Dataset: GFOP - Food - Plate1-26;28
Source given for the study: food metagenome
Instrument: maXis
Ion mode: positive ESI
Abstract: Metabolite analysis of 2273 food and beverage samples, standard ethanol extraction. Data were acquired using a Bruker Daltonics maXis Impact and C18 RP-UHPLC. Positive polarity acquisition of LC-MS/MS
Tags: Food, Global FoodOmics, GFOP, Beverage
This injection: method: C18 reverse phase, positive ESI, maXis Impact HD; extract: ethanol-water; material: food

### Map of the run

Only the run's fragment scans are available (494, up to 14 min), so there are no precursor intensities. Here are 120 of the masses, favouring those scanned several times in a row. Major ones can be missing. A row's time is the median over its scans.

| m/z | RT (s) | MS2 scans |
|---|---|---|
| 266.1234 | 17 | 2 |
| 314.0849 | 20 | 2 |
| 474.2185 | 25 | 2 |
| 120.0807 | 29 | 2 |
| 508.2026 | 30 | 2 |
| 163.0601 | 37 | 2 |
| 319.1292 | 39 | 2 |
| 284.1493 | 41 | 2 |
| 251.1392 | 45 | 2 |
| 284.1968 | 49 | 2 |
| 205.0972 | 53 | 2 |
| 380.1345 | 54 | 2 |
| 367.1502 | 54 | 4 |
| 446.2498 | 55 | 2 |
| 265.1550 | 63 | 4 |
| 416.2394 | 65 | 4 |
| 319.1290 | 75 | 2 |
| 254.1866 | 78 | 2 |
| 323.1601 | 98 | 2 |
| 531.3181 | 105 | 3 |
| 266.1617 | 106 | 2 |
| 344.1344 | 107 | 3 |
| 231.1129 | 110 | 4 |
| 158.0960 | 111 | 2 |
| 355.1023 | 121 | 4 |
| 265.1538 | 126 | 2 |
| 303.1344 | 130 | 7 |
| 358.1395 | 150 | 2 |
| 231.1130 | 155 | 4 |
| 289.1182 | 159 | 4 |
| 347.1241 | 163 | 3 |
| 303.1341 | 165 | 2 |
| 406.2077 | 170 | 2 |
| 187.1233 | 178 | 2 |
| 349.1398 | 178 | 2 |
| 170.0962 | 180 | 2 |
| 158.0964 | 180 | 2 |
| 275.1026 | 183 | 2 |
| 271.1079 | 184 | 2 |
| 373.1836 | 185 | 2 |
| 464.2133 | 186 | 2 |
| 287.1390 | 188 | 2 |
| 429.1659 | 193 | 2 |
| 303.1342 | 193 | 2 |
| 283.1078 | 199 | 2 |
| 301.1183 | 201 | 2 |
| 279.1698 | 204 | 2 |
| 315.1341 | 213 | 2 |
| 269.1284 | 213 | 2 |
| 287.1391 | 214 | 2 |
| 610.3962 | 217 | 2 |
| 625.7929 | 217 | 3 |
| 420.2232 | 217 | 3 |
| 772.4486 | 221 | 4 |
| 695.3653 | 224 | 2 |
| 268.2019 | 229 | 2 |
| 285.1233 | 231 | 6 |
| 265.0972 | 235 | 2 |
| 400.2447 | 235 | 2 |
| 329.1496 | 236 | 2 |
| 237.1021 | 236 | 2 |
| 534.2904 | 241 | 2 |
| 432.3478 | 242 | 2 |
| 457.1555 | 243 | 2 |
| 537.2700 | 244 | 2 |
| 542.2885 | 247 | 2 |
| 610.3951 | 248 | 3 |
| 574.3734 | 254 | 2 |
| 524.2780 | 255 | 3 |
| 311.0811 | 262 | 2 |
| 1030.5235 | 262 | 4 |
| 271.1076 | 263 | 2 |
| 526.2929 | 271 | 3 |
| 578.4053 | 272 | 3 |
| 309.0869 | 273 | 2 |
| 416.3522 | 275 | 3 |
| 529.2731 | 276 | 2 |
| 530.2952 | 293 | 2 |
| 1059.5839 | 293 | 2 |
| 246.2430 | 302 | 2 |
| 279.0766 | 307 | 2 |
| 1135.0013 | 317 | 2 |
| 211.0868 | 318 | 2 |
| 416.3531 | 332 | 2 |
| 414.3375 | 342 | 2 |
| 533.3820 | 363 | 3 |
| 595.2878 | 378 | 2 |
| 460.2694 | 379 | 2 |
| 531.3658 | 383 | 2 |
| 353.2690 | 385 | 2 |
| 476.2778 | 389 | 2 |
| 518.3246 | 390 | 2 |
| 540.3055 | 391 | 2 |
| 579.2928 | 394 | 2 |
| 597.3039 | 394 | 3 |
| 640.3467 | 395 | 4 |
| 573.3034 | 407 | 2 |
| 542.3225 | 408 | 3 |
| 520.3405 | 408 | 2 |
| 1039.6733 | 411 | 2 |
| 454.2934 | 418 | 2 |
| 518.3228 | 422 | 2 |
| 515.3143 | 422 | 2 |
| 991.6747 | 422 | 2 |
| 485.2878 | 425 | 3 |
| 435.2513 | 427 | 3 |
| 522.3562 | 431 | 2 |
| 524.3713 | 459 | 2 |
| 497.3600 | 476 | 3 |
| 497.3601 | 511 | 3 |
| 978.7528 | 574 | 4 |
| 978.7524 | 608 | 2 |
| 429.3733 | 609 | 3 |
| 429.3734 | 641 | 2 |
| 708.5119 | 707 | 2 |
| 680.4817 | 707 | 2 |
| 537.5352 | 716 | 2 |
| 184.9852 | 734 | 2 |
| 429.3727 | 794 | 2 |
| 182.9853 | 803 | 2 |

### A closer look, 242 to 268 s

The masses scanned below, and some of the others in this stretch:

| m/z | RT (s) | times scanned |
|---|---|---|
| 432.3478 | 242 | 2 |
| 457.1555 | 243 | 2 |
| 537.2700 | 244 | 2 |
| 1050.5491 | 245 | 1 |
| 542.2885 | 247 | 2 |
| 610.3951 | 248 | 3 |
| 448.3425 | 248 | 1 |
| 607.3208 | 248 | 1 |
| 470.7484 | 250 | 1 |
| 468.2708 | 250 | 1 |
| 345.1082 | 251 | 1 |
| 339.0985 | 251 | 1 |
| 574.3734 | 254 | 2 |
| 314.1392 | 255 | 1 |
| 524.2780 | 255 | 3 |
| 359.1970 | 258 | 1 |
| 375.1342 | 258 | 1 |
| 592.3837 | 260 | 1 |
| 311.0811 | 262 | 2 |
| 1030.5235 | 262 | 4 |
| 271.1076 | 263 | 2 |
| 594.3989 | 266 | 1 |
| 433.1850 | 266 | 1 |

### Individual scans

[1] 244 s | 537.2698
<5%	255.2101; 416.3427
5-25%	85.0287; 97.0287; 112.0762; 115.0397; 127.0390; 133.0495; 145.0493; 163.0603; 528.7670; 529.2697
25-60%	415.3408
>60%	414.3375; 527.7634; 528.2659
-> Low-mass fragments fit 163.0603 C6H11O5+, 145.0493 C6H9O4+, 133.0495 C5H9O4+, 127.0390 C6H7O3+, 97.0287 C5H5O2+, 85.0287 C4H5O2+.

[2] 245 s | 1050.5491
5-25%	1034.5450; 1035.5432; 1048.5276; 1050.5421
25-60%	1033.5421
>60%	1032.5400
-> Likely formula C25H40O11 ([2M+NH4]+, ion C50H84NO22+). This ion alone may not settle the call. (p = 0.74).
Peaks: 1032.5400: C50H82NO21+ (H2O lost) | 1033.5421: C50H83NO21+• | 1050.5421: C50H84NO22+ (precursor)

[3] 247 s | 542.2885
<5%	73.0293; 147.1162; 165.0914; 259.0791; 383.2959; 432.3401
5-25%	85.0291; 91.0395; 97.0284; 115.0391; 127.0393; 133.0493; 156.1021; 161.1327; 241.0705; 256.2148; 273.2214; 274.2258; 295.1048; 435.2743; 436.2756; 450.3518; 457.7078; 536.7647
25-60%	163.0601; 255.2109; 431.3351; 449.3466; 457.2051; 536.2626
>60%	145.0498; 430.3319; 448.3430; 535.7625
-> Low-mass fragments fit 163.0601 C6H11O5+, 161.1327 C12H17+, 156.1021 C8H14NO2+, 145.0498 C6H9O4+, 133.0493 C5H9O4+, 127.0393 C6H7O3+, 115.0391 C5H7O3+, 97.0284 C5H5O2+.

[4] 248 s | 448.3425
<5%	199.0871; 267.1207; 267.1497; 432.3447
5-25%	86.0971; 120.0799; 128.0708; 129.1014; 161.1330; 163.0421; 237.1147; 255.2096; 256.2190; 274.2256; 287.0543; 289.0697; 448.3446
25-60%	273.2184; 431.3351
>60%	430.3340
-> Tentative composition C27H46NO4+. This spectrum alone may not be enough to confirm it.

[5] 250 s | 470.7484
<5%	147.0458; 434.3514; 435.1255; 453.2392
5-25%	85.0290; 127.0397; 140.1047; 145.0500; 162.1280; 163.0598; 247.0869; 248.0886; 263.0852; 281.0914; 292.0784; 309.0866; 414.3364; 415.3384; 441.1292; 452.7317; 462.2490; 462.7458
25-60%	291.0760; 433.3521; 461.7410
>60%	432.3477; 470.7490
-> Low-mass fragments fit 163.0598 C6H11O5+, 162.1280 C11H16N+.

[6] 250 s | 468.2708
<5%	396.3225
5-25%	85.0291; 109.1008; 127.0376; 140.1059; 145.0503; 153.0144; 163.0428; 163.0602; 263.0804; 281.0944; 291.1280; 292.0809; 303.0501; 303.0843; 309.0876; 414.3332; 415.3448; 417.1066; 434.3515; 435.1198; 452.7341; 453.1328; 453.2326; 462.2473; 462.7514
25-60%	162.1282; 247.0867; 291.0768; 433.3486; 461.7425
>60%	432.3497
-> Low-mass fragments fit 163.0602 C6H11O5+, 145.0503 C7H5N4+, 109.1008 C8H13+.

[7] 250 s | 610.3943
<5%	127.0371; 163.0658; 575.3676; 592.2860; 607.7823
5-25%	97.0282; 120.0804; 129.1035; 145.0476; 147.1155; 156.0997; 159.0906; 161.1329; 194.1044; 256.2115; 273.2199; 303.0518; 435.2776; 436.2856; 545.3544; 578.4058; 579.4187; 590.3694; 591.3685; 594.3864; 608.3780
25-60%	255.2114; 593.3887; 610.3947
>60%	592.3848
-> Tentative composition C33H56NO9+. A better scan would help confirm this.

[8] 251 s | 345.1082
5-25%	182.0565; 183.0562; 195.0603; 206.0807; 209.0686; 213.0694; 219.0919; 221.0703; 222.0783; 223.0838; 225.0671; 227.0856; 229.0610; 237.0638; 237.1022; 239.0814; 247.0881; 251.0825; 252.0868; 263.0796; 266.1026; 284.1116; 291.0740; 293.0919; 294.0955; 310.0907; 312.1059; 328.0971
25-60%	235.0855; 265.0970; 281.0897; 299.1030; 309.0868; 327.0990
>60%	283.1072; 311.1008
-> Likely formula C17H16N2O6 ([M+H]+, ion C17H17N2O6+). (p = 0.84).
Peaks: 195.0603: C5H11N2O6+ (C12H6 lost) | 206.0807: C11H12NO3+ (C6H5NO3 lost) | 219.0919: C15H11N2+ (C2H6O6 lost) | 221.0703: C14H9N2O+ (C3H8O5 lost) | 222.0783: C14H10N2O+• | 229.0610: C12H9N2O3+ (C5H8O3 lost) | 235.0855: C15H11N2O+ (C2H6O5 lost) | 237.1022: C15H13N2O+ (C2H4O5 lost) | 239.0814: C14H11N2O2+ (C3H6O4 lost) | 265.0970: C16H13N2O2+ (CH4O4 lost) | 281.0897: C13H15NO6+• | 283.1072: C16H15N2O3+ (CH2O3 lost) | 291.0740: C14H13NO6+• | 299.1030: C16H15N2O4+ (CH2O2 lost) | 309.0868: C17H13N2O4+ (2 H2O lost)

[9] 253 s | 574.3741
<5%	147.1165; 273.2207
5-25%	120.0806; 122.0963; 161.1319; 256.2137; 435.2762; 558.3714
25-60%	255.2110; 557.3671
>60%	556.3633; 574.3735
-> Losses from the precursor: H2O to 556.3633. Low-mass fragments fit 161.1319 C12H17+, 147.1165 C11H15+, 122.0963 C8H12N+, 120.0806 C8H10N+.

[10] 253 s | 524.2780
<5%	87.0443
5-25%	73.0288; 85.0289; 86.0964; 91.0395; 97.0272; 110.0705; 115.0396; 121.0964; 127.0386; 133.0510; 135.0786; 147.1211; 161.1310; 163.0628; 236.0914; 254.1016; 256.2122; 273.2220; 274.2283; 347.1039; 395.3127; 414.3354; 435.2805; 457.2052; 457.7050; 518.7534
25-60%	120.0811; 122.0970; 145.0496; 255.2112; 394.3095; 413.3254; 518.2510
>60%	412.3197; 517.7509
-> Low-mass fragments fit 145.0496 C6H9O4+, 133.0510 C6H5N4+, 127.0386 C6H7O3+, 120.0811 C8H10N+, 86.0964 C5H12N+, 73.0288 C3H5O2+.

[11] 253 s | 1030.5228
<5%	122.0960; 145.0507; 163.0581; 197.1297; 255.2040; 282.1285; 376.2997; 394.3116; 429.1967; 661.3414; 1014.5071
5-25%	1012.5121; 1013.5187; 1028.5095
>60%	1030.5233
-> Losses from the precursor: H2O to 1012.5121. Low-mass fragments fit 145.0507 C7H5N4+, 122.0960 C8H12N+.

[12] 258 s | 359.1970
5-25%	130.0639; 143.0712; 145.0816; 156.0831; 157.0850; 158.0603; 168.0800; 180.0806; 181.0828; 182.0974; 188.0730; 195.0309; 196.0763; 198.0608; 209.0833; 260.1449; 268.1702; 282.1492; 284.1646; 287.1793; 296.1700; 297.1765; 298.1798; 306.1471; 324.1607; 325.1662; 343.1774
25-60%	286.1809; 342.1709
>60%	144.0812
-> Likely formula C20H26N2O4 ([M+H]+, ion C20H27N2O4+). (p = 0.86).
Peaks: 144.0812: C10H10N+ | 157.0850: C8H13O3+ | 158.0603: C10H8NO+ | 168.0800: C12H10N+ (C8H17NO4 lost) | 180.0806: C13H10N+ (C7H17NO4 lost) | 196.0763: C13H10NO+ (C7H17NO3 lost) | 268.1702: C18H22NO+ (C2H5NO3 lost) | 282.1492: C18H20NO2+ (C2H7NO2 lost) | 284.1646: C18H22NO2+ (C2H5NO2 lost) | 286.1809: C18H24NO2+ (C2H3NO2 lost) | 298.1798: C19H24NO2+ (CH3NO2 lost) | 342.1709: C20H24NO4+ (NH3 lost)
Ranked candidates for C20H26N2O4 [M+H]+: O=C(O)CCCCCCCC1NC(C(=O)O)Cc2c1[nH]c1ccccc21 (in silico), p=0.15 | other, p=0.85

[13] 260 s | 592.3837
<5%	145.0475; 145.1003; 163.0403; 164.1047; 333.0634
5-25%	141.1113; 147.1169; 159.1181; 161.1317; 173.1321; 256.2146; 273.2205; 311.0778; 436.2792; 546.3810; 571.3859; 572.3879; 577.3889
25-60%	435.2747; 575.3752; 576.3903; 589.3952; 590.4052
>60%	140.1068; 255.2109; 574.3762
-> Likely formula C33H53NO8 ([M+H]+, ion C33H54NO8+).

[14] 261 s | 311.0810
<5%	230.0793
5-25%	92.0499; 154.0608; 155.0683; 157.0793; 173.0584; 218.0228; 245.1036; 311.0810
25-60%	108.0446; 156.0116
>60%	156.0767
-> [M+H]+ of C12H14N4O4S, probably Sulfadimethoxine, COc1cc(NS(=O)(=O)c2ccc(N)cc2)nc(OC)n1. (p = 0.79).
Peaks: 92.0499: C6H6N+ from *c1ccc(N)cc1 | 108.0446: C6H6NO+ | 154.0608: C6H8N3O2+ from *Nc1cc(OC)nc(OC)n1 | 156.0116: C6H6NO2S+ from *S(=O)(=O)c1ccc(N)cc1 | 156.0767: C6H10N3O2+ from *Nc1cc(OC)nc(OC)n1 | 218.0228: C6H8N3O4S+ from *S(=O)(=O)Nc1cc(OC)nc(OC)n1 | 245.1036: C12H13N4O2+ (H2O2S lost) | 311.0810: C12H15N4O4S+ (precursor)
Ranked candidates for C12H14N4O4S [M+H]+: Sulfadimethoxine, COc1cc(NS(=O)(=O)c2ccc(N)cc2)nc(OC)n1, p=0.79 | sulphamoprine, COc1cc(OC)nc(NS(=O)(=O)c2ccc(N)cc2)n1, p=0.09 | Sulfadoxine, COc1ncnc(NS(=O)(=O)c2ccc(N)cc2)c1OC, p=0.05 | other, p=0.07

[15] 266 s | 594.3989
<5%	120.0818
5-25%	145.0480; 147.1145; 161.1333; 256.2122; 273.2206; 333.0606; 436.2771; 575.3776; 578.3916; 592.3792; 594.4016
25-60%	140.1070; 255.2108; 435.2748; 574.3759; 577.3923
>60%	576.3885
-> Tentative composition C33H56NO8+. (p = 0.55).
Peaks: 140.1070: C8H14NO+ | 161.1333: C12H17+ | 255.2108: C19H27+ | 273.2206: C19H29O+ | 435.2748: C25H39O6+ (C8H17NO2 lost) | 576.3885: C33H54NO7+ (H2O lost) | 594.4016: C33H56NO8+ (precursor)

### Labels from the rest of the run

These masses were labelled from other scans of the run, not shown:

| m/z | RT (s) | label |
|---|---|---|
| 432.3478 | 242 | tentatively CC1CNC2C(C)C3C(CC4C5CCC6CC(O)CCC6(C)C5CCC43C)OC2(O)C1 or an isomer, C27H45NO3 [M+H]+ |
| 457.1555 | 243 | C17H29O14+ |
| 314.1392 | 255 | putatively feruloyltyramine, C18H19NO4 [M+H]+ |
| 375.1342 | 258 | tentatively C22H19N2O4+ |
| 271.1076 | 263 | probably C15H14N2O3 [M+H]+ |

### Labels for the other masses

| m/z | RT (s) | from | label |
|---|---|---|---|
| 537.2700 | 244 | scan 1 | unassigned |
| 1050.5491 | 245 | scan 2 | probably C25H40O11 [2M+NH4]+ |
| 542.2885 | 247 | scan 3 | unassigned |
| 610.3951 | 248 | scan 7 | tentatively C33H56NO9+ |
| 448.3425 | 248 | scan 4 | tentatively C27H46NO4+ |
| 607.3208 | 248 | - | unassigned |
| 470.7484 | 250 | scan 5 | unassigned |
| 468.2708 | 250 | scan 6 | unassigned |
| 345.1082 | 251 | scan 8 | probably C17H16N2O6 [M+H]+ |
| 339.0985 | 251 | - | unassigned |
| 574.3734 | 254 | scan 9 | unassigned |
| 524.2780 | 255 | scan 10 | unassigned |
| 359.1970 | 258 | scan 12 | probably C20H26N2O4 [M+H]+ |
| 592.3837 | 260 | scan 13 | probably C33H53NO8 [M+H]+ |
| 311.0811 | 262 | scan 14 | likely Sulfadimethoxine, C12H14N4O4S [M+H]+, often an added standard |
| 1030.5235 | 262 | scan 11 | unassigned |
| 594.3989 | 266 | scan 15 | tentatively C33H56NO8+ |
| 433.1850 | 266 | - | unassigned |